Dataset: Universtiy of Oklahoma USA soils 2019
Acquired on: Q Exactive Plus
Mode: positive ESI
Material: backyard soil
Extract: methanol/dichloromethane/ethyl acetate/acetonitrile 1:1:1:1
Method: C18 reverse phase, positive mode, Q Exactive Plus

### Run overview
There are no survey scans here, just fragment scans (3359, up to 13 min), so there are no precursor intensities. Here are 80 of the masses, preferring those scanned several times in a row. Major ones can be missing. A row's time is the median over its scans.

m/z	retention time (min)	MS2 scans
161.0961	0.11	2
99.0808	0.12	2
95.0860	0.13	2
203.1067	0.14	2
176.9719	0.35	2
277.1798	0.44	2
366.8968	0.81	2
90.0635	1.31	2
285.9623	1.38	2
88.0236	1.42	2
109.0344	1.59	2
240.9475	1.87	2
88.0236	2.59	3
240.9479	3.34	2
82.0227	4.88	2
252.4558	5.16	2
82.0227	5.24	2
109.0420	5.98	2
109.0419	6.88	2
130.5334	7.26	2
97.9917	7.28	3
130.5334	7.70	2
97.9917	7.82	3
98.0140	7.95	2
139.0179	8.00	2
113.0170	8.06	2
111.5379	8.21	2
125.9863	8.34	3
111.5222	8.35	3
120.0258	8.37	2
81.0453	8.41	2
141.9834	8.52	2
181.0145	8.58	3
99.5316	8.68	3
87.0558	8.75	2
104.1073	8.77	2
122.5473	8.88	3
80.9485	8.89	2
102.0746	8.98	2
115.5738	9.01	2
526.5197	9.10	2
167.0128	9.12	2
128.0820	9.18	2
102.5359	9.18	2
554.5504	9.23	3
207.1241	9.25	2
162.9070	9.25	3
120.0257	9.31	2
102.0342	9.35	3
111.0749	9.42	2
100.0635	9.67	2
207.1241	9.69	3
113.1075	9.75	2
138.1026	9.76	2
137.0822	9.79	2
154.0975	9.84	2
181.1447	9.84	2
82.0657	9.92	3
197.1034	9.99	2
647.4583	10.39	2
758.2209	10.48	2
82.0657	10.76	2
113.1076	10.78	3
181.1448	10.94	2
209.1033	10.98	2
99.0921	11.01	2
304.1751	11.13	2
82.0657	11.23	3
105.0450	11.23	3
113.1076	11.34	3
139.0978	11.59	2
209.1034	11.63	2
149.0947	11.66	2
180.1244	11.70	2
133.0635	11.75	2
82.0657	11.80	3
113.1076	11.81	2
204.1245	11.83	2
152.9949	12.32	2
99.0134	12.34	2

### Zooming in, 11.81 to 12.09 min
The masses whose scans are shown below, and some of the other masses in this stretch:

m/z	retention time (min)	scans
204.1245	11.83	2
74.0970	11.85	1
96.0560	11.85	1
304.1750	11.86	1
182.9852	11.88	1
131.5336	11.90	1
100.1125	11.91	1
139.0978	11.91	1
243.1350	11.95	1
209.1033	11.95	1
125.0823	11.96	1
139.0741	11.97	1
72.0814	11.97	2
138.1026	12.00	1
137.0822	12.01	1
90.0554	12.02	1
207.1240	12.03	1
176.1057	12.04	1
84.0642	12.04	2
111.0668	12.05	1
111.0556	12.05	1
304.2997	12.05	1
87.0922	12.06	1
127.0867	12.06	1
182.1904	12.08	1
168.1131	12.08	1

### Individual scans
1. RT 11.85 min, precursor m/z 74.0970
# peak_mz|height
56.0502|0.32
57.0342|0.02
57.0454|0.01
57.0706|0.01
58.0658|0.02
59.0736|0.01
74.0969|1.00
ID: Ion formula probably C4H12N+.

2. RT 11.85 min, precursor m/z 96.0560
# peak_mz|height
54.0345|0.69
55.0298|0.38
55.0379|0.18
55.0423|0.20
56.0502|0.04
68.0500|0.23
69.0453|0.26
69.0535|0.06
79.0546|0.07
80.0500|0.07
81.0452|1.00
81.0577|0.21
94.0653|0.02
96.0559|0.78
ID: Ion formula probably C4H6N3+.

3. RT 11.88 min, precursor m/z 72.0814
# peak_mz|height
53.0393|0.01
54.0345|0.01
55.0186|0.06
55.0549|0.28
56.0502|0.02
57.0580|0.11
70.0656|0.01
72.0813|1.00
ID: C4H10N+; most likely C4H9N as [M+H]+. No structure assigned.
Assigned peaks:
- m/z 55.0549 C4H7+ (NH3 lost)
- m/z 56.0502 C3H6N+ (CH4 lost)
- m/z 72.0813 C4H10N+ precursor
Possible structures (probability):
- Pyrrolidine, C1CCNC1 as [M+H]+ (0.42)
- 1-amino-2-methylpropan-2-ol, CC(C)(O)CN as [M+H-H2O]+ (0.05)
- something else (0.53)

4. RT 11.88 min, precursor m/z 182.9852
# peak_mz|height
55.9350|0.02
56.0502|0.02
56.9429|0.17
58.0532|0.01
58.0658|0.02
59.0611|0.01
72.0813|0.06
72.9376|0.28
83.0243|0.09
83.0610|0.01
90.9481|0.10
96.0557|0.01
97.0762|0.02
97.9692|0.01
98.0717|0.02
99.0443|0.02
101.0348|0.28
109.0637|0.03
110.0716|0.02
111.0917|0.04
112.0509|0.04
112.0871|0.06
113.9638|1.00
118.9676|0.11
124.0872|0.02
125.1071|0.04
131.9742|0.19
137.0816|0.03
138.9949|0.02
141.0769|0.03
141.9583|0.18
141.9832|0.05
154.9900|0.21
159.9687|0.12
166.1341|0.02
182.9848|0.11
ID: Probably not a sample metabolite as such: iron adduct ion, FeC5H7N2O2+.

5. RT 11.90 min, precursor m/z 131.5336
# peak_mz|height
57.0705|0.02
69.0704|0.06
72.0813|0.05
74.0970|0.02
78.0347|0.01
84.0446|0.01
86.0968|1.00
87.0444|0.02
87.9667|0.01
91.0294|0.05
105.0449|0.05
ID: Not annotated.

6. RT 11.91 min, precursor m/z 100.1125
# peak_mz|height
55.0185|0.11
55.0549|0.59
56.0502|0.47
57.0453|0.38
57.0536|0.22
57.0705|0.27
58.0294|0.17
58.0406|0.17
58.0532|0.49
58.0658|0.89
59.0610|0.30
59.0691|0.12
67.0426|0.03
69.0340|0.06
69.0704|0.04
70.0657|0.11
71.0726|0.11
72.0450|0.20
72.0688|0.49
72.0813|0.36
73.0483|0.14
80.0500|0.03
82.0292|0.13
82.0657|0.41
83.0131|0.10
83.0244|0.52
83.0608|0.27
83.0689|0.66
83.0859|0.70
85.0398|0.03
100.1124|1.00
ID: C6H14N+; most likely C6H13N as [M+H]+. No structure assigned.

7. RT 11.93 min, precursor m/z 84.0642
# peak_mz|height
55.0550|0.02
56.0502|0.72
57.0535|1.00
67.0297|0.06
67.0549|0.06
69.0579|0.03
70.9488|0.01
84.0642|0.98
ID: Precursor loses HCN to 57.0535.

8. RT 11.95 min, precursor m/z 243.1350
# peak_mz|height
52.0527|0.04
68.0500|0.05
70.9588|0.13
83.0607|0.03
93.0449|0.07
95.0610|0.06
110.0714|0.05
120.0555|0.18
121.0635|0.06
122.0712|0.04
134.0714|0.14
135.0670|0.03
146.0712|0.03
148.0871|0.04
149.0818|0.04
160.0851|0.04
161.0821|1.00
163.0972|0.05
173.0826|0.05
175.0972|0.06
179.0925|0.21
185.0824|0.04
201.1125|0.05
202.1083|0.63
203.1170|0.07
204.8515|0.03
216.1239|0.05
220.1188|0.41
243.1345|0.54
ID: Ion formula probably C11H19N2O4+. The call may need more than this one scan.
Assigned peaks:
- m/z 68.0500 C4H6N+
- m/z 93.0449 C5H5N2+
- m/z 95.0610 C5H7N2+
- m/z 161.0821 C7H13O4+ (C4H6N2 lost)
- m/z 163.0972 C7H15O4+ (C4H4N2 lost)
- m/z 175.0972 C8H15O4+ (C3H4N2 lost)
- m/z 201.1125 C10H17O4+ (CH2N2 lost)
- m/z 202.1083 C9H16NO4+ (C2H3N lost)
- m/z 216.1239 C10H18NO4+ (HCN lost)
- m/z 243.1345 C11H19N2O4+ precursor

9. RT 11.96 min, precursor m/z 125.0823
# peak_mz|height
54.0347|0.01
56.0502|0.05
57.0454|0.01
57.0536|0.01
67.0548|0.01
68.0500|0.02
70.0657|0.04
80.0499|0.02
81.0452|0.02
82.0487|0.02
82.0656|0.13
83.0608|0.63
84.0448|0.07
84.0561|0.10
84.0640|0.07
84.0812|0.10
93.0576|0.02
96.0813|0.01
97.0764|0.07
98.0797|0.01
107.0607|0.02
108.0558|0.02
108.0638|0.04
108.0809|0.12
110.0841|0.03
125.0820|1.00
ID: Ranked ion formulas (unconfirmed): C5H9N4+ 0.48. By mass alone: 108.0809 C7H10N+, 97.0764 C5H9N2+, 84.0812 C5H10N+, 84.0448 C4H6NO+, 83.0608 C4H7N2+, 82.0656 C5H8N+, 70.0657 C4H8N+, 56.0502 C3H6N+. Commonly read as 84.0812 (lysine or pipecolate immonium), though other structures fit.

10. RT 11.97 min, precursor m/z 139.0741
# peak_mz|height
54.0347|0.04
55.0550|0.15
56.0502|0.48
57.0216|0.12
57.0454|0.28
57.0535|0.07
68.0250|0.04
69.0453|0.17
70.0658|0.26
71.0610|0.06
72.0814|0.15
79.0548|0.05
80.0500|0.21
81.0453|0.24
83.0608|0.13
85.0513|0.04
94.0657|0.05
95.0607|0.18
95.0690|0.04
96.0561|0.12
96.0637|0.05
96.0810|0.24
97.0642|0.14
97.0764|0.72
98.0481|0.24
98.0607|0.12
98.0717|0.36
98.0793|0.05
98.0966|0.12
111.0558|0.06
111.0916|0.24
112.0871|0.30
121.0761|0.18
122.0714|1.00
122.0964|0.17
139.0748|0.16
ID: Precursor loses C2H2O to 97.0642. By mass alone: 111.0558 C5H7N2O+, 98.0607 C5H8NO+, 97.0764 C5H9N2+, 95.0607 C5H7N2+, 83.0608 C4H7N2+, 81.0453 C4H5N2+, 80.0500 C5H6N+, 72.0814 C4H10N+, 71.0610 C3H7N2+, 70.0658 C4H8N+, 69.0453 C3H5N2+, 55.0550 C4H7+. Commonly read as 70.0658 (proline immonium), though other structures fit.

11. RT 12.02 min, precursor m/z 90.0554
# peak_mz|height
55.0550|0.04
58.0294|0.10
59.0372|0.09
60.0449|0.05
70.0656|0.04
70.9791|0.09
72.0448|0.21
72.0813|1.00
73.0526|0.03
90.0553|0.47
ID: Ion formula probably C3H8NO2+.

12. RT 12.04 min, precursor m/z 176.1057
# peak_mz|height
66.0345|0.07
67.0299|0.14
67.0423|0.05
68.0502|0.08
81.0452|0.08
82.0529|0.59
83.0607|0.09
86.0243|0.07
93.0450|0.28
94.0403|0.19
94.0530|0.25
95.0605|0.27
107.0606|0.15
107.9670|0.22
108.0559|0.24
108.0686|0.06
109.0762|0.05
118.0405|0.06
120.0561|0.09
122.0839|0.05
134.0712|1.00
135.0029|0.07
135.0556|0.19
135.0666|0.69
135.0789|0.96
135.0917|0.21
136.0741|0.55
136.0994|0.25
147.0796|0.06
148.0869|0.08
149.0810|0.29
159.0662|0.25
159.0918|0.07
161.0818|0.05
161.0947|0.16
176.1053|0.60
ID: Ion formula probably C11H14NO+. The call may need more than this one scan.

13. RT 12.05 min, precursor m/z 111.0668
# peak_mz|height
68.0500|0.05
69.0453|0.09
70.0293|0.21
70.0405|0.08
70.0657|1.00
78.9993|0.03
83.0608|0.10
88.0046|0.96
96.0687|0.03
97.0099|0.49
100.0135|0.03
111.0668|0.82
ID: Ion formula probably C4H7N4+. Possibly formed in the source.

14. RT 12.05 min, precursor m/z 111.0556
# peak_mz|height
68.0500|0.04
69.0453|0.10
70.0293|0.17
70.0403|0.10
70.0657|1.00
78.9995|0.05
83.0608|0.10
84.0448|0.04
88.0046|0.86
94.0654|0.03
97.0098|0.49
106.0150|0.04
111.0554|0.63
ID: Ion formula probably C5H7N2O+. Another ion of the same compound would help confirm this.

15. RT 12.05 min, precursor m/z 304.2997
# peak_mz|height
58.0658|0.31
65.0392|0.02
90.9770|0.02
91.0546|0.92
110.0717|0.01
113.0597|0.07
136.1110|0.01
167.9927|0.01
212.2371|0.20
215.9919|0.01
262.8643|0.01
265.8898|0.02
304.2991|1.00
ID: Tentatively Benzododecinium, CCCCCCCCCCCC[N+](C)(C)Cc1ccccc1 or a related isomer (C21H38N, [M]+). Class: Benzene and substituted derivatives.
Assigned peaks:
- m/z 58.0658 C3H8N+
- m/z 91.0546 C7H7+
- m/z 212.2371 C14H30N+ (C7H8 lost)
- m/z 304.2991 C21H38N+ precursor

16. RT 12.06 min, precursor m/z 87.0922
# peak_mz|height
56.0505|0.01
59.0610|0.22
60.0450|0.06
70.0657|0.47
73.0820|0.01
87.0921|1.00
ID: C4H11N2+; most likely C4H10N2 as [M+H]+. No structure assigned.
Assigned peaks:
- m/z 59.0610 C2H7N2+ (C2H4 lost)
- m/z 70.0657 C4H8N+ (NH3 lost)
- m/z 87.0921 C4H11N2+ precursor

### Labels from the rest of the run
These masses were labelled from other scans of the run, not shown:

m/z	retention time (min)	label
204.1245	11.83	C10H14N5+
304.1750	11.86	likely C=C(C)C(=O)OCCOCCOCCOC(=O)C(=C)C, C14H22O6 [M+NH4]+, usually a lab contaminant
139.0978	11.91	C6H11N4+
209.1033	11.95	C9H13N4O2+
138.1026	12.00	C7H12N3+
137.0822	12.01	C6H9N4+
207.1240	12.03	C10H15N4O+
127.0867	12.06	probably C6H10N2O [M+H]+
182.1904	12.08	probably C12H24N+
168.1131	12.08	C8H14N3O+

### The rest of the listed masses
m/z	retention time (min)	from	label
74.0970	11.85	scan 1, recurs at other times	tentatively C4H12N+ (perhaps background, or a peak's tail)
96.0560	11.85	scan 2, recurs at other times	tentatively C4H6N3+ (perhaps background, or a peak's tail)
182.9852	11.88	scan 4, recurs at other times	probably an iron adduct ion (perhaps background, or a peak's tail)
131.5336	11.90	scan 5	unlabelled
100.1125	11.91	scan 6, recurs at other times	probably C6H13N [M+H]+ (perhaps background, or a peak's tail)
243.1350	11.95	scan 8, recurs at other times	tentatively C11H19N2O4+ (perhaps background, or a peak's tail)
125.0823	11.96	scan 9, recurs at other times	unlabelled (perhaps background, or a peak's tail)
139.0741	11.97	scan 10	unlabelled
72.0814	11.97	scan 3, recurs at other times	probably C4H9N [M+H]+ (perhaps background, or a peak's tail)
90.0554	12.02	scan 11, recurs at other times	tentatively C3H8NO2+ (perhaps background, or a peak's tail)
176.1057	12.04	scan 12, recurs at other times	tentatively C11H14NO+ (perhaps background, or a peak's tail)
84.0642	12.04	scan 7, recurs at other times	unlabelled (perhaps background, or a peak's tail)
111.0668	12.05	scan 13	tentatively C4H7N4+
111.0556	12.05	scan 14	tentatively C5H7N2O+
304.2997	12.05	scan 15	tentatively Benzododecinium or an isomer, C21H38N [M]+, usually a lab contaminant
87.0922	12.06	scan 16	probably C4H10N2 [M+H]+